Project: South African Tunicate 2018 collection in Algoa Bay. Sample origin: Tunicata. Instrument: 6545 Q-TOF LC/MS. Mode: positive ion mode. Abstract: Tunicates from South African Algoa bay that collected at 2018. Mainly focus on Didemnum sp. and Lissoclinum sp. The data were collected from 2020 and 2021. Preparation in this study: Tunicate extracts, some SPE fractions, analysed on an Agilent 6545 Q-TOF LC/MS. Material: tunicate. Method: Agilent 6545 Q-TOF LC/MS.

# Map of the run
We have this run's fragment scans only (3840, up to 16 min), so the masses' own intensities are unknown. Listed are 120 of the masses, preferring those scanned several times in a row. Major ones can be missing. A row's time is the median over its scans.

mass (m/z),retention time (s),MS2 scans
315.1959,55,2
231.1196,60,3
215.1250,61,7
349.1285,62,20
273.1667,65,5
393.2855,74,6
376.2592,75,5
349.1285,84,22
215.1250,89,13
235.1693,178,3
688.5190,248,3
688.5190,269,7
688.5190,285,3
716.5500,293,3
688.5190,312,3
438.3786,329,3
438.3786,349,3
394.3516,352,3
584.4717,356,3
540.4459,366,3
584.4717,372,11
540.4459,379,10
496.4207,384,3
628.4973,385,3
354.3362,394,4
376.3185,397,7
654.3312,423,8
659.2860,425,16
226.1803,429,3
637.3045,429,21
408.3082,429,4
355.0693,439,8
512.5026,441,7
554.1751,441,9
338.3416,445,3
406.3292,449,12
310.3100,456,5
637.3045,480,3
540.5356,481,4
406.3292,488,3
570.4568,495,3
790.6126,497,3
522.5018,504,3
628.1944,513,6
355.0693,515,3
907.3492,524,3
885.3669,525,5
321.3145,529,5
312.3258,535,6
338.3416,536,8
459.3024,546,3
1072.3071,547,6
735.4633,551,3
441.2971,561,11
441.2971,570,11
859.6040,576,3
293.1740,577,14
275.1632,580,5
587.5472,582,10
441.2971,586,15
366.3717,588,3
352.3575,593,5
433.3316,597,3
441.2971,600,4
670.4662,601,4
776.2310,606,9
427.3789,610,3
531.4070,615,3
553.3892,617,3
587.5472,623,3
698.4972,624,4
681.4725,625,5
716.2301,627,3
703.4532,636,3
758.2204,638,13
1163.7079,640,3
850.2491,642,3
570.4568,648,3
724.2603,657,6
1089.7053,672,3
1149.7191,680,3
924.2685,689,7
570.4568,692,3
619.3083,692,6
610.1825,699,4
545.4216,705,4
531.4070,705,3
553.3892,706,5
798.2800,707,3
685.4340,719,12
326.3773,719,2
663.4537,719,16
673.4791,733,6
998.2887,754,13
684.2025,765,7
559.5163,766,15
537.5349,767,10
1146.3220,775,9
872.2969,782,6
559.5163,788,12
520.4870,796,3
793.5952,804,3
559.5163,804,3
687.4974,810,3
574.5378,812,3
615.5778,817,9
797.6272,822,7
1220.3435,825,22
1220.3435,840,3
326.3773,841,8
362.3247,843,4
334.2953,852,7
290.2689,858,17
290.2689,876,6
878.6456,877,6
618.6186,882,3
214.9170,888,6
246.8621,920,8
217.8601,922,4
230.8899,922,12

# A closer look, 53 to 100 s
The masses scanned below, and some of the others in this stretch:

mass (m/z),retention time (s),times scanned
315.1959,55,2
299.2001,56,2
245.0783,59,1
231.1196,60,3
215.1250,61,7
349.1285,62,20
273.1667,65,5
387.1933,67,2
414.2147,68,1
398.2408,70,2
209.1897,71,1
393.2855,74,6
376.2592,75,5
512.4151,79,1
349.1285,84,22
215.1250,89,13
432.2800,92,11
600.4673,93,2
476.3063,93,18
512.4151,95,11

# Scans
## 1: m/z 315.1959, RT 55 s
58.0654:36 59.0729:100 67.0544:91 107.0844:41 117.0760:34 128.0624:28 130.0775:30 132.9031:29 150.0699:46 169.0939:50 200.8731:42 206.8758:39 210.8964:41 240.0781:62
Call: The ion is C20H27O3+. This scan alone may not settle the call. Much of the strong signal is not assigned to this ion.

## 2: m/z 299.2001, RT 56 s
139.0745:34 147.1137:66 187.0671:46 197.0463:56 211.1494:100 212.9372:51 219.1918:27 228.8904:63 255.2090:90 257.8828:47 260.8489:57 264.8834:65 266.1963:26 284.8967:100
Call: The ion is C20H27O2+. This scan alone may not settle the call. Much of the strong signal is not assigned to this ion.

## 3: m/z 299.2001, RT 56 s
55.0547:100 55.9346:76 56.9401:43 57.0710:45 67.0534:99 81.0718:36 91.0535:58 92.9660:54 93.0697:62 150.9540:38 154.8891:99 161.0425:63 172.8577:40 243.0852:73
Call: The ion is C20H27O2+. Much of the strong signal is not assigned to this ion.

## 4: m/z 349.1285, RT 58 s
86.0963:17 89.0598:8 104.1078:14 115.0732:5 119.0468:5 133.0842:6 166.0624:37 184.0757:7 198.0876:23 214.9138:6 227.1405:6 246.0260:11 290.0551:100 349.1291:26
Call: [M+H]+ of C10H26N2O7P2; best candidate, uncertain: C[N+](C)(C)CCOP(=O)([O-])OP(=O)([O-])OCC[N+](C)(C)C. This scan alone may not settle the call. (p = 0.51).
Chance of each structure for C10H26N2O7P2 [M+H]+:
  C[N+](C)(C)CCOP(=O)([O-])OP(=O)([O-])OCC[N+](C)(C)C: 51%
  something else: 49%
Peak assignments:
  86.0963 C5H12N+
  89.0598 C4H9O2+
  104.1078 C5H14NO+
  166.0624 C5H13NO3P+ (C5H14NO4P lost)
  227.1405 C9H24O4P+ (CH3N2O3P lost)
  290.0551 C7H18NO7P2+ (C3H9N lost)
  349.1291 precursor

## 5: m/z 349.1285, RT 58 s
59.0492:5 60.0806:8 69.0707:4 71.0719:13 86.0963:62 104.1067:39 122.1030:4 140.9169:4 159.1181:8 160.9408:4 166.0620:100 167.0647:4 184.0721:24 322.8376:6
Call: [M+H]+ of C10H26N2O7P2; best candidate, uncertain: C[N+](C)(C)CCOP(=O)([O-])OP(=O)([O-])OCC[N+](C)(C)C. This scan alone may not settle the call. (p = 0.51).
Chance of each structure for C10H26N2O7P2 [M+H]+:
  C[N+](C)(C)CCOP(=O)([O-])OP(=O)([O-])OCC[N+](C)(C)C: 51%
  something else: 49%
Peak assignments:
  59.0492 C3H7O+
  60.0806 C3H10N+
  86.0963 C5H12N+
  104.1067 C5H14NO+
  166.0620 C5H13NO3P+ (C5H14NO4P lost)

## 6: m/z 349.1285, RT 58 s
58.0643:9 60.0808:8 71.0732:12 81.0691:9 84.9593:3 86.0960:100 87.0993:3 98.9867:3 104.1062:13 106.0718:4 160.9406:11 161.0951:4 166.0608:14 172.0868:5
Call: [M+H]+ of C10H26N2O7P2; best candidate, uncertain: C[N+](C)(C)CCOP(=O)([O-])OP(=O)([O-])OCC[N+](C)(C)C. This scan alone may not settle the call. (p = 0.51).
Chance of each structure for C10H26N2O7P2 [M+H]+:
  C[N+](C)(C)CCOP(=O)([O-])OP(=O)([O-])OCC[N+](C)(C)C: 51%
  something else: 49%
Peak assignments:
  58.0643 C3H8N+
  60.0808 C3H10N+
  81.0691 C6H9+
  86.0960 C5H12N+
  104.1062 C5H14NO+

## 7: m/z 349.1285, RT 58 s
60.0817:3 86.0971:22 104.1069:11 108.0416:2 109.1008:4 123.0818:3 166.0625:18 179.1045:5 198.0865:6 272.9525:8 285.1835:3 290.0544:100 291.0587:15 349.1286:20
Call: [M+H]+ of C10H26N2O7P2; best candidate, uncertain: C[N+](C)(C)CCOP(=O)([O-])OP(=O)([O-])OCC[N+](C)(C)C. (p = 0.53).
Chance of each structure for C10H26N2O7P2 [M+H]+:
  C[N+](C)(C)CCOP(=O)([O-])OP(=O)([O-])OCC[N+](C)(C)C: 53%
  something else: 47%
Peak assignments:
  86.0971 C5H12N+
  104.1069 C5H14NO+
  109.1008 C8H13+
  166.0625 C5H13NO3P+ (C5H14NO4P lost)
  290.0544 C7H18NO7P2+ (C3H9N lost)
  349.1286 precursor

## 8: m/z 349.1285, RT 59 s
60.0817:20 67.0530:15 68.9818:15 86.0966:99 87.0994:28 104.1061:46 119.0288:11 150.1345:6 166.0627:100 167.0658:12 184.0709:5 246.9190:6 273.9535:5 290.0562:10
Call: [M+H]+ of C10H26N2O7P2; best candidate, uncertain: C[N+](C)(C)CCOP(=O)([O-])OP(=O)([O-])OCC[N+](C)(C)C. This scan alone may not settle the call. (p = 0.51).
Chance of each structure for C10H26N2O7P2 [M+H]+:
  C[N+](C)(C)CCOP(=O)([O-])OP(=O)([O-])OCC[N+](C)(C)C: 51%
  something else: 49%
Peak assignments:
  60.0817 C3H10N+
  86.0966 C5H12N+
  104.1061 C5H14NO+
  166.0627 C5H13NO3P+ (C5H14NO4P lost)
  290.0562 C7H18NO7P2+ (C3H9N lost)

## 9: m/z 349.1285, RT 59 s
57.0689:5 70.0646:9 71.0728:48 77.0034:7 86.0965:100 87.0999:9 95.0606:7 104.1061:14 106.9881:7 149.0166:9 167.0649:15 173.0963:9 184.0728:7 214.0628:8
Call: [M+H]+ of C10H26N2O7P2; best candidate, uncertain: C[N+](C)(C)CCOP(=O)([O-])OP(=O)([O-])OCC[N+](C)(C)C. This scan alone may not settle the call. (p = 0.51).
Chance of each structure for C10H26N2O7P2 [M+H]+:
  C[N+](C)(C)CCOP(=O)([O-])OP(=O)([O-])OCC[N+](C)(C)C: 51%
  something else: 49%
Peak assignments:
  57.0689 C4H9+
  70.0646 C4H8N+
  86.0965 C5H12N+
  95.0606 C5H7N2+
  104.1061 C5H14NO+
  184.0728 C5H15NO4P+ (C5H12NO3P lost)
  214.0628 C9H13NO3P+

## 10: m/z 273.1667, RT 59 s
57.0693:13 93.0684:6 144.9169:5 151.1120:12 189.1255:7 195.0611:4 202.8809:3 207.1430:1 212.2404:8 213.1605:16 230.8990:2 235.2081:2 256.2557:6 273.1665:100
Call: Low-mass fragments fit 57.0693 C4H9+. No formula scored well. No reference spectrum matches.

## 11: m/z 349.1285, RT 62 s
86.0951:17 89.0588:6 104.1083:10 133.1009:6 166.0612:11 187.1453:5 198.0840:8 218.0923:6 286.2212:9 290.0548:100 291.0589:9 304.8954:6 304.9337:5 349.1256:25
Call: [M+H]+ of C10H26N2O7P2; best candidate, uncertain: C[N+](C)(C)CCOP(=O)([O-])OP(=O)([O-])OCC[N+](C)(C)C. This scan alone may not settle the call. (p = 0.51).
Chance of each structure for C10H26N2O7P2 [M+H]+:
  C[N+](C)(C)CCOP(=O)([O-])OP(=O)([O-])OCC[N+](C)(C)C: 51%
  something else: 49%
Peak assignments:
  89.0588 C4H9O2+
  133.1009 C10H13+
  290.0548 C7H18NO7P2+ (C3H9N lost)
  349.1256 precursor

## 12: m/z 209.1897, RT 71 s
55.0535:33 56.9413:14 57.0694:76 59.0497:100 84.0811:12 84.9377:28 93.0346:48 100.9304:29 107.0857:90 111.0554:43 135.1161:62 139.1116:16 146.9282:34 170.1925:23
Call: Low-mass fragments fit 135.1161 C10H15+, 107.0857 C8H11+, 59.0497 C3H7O+, 57.0694 C4H9+, 55.0535 C4H7+. No formula scored well. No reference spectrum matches.

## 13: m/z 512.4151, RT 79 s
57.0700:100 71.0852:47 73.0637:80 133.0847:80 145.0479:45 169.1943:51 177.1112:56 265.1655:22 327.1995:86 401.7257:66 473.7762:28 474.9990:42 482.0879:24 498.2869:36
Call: C26H58NO8+; most likely C26H54O8 as [M+NH4]+. No structure assigned.

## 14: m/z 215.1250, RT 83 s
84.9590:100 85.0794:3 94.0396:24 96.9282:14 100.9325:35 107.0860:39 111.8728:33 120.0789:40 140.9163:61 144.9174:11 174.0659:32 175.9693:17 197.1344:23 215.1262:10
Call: Low-mass fragments fit 94.0396 C4H4N3+. No formula scored well. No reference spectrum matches.

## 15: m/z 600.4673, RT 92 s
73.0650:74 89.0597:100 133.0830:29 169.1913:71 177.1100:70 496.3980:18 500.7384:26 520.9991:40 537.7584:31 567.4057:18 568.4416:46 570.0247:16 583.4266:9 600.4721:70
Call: Mass differences fit CH4O to 568.4416. Low-mass fragments fit 89.0597 C4H9O2+, 73.0650 C4H9O+. Possible markers: 89.0597 (polyethylene glycol unit). No formula scored well. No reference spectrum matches.

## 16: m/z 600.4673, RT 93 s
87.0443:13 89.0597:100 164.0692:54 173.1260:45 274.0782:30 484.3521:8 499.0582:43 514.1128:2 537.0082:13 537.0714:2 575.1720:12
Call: [M+NH4]+ of C30H62O10; a weak lead is Polidocanol, CCCCCCCCCCCCOCCOCCOCCOCCOCCOCCOCCOCCOCCO or something close to it.

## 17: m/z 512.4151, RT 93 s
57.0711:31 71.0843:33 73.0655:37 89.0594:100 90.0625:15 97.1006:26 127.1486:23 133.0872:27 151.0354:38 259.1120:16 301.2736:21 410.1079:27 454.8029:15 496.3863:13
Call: C26H58NO8+; most likely C26H54O8 as [M+NH4]+. No structure assigned.

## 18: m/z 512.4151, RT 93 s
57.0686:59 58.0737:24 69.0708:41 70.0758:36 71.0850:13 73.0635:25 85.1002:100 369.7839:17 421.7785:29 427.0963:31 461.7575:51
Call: Best ion formula, uncertain: C26H58NO8+.

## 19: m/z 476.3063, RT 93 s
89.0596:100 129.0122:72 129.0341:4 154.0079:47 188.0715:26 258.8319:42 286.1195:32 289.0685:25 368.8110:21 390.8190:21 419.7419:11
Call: Best ion formula, uncertain: C20H46NO11+. Much of the strong signal is not assigned to this ion.

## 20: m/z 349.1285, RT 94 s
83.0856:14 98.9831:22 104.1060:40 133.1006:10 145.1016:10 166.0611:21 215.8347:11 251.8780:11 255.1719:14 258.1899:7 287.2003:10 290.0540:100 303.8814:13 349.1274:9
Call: Mass differences fit C3H9N to 290.0540. Low-mass fragments fit 145.1016 C11H13+, 133.1006 C10H13+, 83.0856 C6H11+. No formula scored well. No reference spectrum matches.

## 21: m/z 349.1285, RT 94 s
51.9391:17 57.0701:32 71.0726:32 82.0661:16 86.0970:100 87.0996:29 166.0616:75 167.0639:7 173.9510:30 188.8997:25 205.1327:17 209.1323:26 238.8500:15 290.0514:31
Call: Low-mass fragments fit 86.0970 C5H12N+, 57.0701 C4H9+. Possible markers: 86.0970 (leucine or isoleucine immonium). No formula scored well. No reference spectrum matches.

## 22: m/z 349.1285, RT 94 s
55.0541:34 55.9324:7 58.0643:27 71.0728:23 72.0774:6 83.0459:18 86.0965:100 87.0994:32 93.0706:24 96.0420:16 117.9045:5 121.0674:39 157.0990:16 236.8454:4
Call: Low-mass fragments fit 93.0706 C7H9+, 86.0965 C5H12N+, 58.0643 C3H8N+, 55.0541 C4H7+. Possible markers: 86.0965 (leucine or isoleucine immonium). No formula scored well. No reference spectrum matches.

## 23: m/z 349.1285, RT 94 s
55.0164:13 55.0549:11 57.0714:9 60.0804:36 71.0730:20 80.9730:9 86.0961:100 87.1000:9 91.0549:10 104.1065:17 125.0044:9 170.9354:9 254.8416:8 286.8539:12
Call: Low-mass fragments fit 104.1065 C5H14NO+, 91.0549 C7H7+, 86.0961 C5H12N+, 60.0804 C3H10N+, 55.0549 C4H7+. Possible markers: 104.1065 (choline), 86.0961 (leucine or isoleucine immonium). No formula scored well. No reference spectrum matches.

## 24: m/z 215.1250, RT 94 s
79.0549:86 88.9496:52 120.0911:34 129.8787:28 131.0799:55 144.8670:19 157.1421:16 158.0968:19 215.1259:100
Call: No formula scored well. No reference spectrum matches.

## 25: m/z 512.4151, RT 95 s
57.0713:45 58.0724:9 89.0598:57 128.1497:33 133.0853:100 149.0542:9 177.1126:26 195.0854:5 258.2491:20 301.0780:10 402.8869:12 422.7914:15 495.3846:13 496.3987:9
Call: C26H58NO8+; most likely C26H54O8 as [M+NH4]+. No structure assigned. (p = 0.73).
Chance of each structure for C26H54O8 [M+NH4]+:
  Dodecylheptaglycol, CCCCCCCCCCCCOCCOCCOCCOCCOCCOCCOCCO: 38%
  something else: 62%
Peak assignments:
  89.0598 C4H9O2+
  133.0853 C6H13O3+
  177.1126 C8H17O4+
  195.0854 C7H15O6+

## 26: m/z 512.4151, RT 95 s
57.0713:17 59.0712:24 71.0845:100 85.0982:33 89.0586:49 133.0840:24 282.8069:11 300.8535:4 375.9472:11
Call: The ion is C26H58NO8+. This scan alone may not settle the call.

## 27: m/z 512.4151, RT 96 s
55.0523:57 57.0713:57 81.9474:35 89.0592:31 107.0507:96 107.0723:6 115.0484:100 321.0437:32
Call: Best ion formula, uncertain: C26H58NO8+. Much of the strong signal is not assigned to this ion.

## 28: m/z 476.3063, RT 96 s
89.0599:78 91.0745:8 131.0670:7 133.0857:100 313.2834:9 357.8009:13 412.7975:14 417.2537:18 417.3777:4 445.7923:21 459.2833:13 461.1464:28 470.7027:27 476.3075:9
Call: Likely decaethylene glycol, OCCOCCOCCOCCOCCOCCOCCOCCOCCOCCO (C20H42O11, [M+NH4]+). (p = 0.86). Class: Organooxygen compounds.
Chance of each structure for C20H42O11 [M+NH4]+:
  decaethylene glycol, OCCOCCOCCOCCOCCOCCOCCOCCOCCOCCO: 86%
  COC(COCCOCCOCCOCCOCCOCCOCCOCCO)OC: 3%
  something else: 11%
Peak assignments:
  89.0599 C4H9O2+ from *CCOCCO
  91.0745 C4H11O2+ from *CCOCCO
  133.0857 C6H13O3+ from *CCOCCOCCO
  476.3075 precursor

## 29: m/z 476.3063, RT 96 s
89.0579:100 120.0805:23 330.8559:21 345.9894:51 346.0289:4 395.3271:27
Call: Best ion formula, uncertain: C20H46NO11+. Much of the strong signal is not assigned to this ion.

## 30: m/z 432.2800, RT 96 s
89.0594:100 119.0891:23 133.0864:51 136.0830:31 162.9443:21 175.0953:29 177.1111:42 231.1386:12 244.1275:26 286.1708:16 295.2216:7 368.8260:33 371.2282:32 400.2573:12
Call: Best ion formula, uncertain: C18H42NO10+. (p = 0.55).
Peak assignments:
  89.0594 C4H9O2+
  133.0864 C6H13O3+
  177.1111 C8H17O4+
  231.1386 C15H19O2+
  371.2282 C16H35O9+ (C2H7NO lost)

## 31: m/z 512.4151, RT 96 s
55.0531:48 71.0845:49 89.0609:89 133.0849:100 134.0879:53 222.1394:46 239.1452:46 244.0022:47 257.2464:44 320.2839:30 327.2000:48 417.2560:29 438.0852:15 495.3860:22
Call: C26H58NO8+; most likely C26H54O8 as [M+NH4]+. No structure assigned.

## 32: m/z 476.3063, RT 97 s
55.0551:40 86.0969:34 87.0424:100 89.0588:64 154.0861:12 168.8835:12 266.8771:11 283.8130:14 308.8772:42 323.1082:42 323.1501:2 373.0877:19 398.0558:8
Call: Best ion formula, uncertain: C20H46NO11+. Much of the strong signal is not assigned to this ion.

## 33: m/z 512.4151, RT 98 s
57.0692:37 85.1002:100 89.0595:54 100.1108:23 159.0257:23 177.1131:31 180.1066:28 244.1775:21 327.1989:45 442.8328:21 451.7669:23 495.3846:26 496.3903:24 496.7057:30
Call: C26H58NO8+; most likely C26H54O8 as [M+NH4]+. No structure assigned.

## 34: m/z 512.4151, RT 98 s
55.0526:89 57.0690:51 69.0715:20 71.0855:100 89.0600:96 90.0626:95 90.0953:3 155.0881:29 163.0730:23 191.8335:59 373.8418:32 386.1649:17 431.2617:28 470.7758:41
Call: C26H58NO8+; most likely C26H54O8 as [M+NH4]+. No structure assigned. Much of the strong signal is not assigned to this ion.

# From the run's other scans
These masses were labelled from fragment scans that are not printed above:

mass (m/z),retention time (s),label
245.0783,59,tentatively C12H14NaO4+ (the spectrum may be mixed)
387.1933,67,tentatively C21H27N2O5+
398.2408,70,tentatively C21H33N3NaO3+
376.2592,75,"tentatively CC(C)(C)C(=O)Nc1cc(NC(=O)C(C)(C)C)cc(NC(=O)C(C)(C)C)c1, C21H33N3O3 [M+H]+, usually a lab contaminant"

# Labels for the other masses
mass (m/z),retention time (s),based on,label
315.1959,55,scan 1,probably C20H27O3+ (the spectrum may be mixed)
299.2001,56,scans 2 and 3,probably C20H27O2+ (the spectrum may be mixed)
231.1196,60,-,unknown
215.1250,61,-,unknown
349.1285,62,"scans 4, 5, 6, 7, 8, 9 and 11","tentatively C[N+](C)(C)CCOP(=O)([O-])OP(=O)([O-])OCC[N+](C)(C)C, C10H26N2O7P2 [M+H]+"
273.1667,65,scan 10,unknown
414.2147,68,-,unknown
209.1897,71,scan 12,unknown
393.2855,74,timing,"probably [M+NH4]+ of the molecule that gives 376.2592 (C21H33N3O3), usually a lab contaminant"
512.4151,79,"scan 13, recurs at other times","probably C26H54O8 [M+NH4]+ (perhaps background, or a peak's tail)"
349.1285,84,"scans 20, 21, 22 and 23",unknown
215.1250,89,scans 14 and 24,unknown
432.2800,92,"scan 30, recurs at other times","tentatively C18H42NO10+ (perhaps background, or a peak's tail)"
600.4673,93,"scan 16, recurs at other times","tentatively Polidocanol or an isomer, C30H62O10 [M+NH4]+, usually a lab contaminant (perhaps background, or a peak's tail)"
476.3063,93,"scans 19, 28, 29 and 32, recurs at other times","likely decaethylene glycol, C20H42O11 [M+NH4]+, usually a lab contaminant (perhaps background, or a peak's tail)"
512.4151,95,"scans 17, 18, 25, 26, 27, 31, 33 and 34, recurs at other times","probably C26H54O8 [M+NH4]+ (perhaps background, or a peak's tail)"

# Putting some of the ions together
- At 75 s, 2 masses probably come from one molecule, tentatively CC(C)(C)C(=O)Nc1cc(NC(=O)C(C)(C)C)cc(NC(=O)C(C)(C)C)c1 (C21H33N3O3), usually a lab contaminant: 376.2592 [M+H]+ and 393.2855 [M+NH4]+.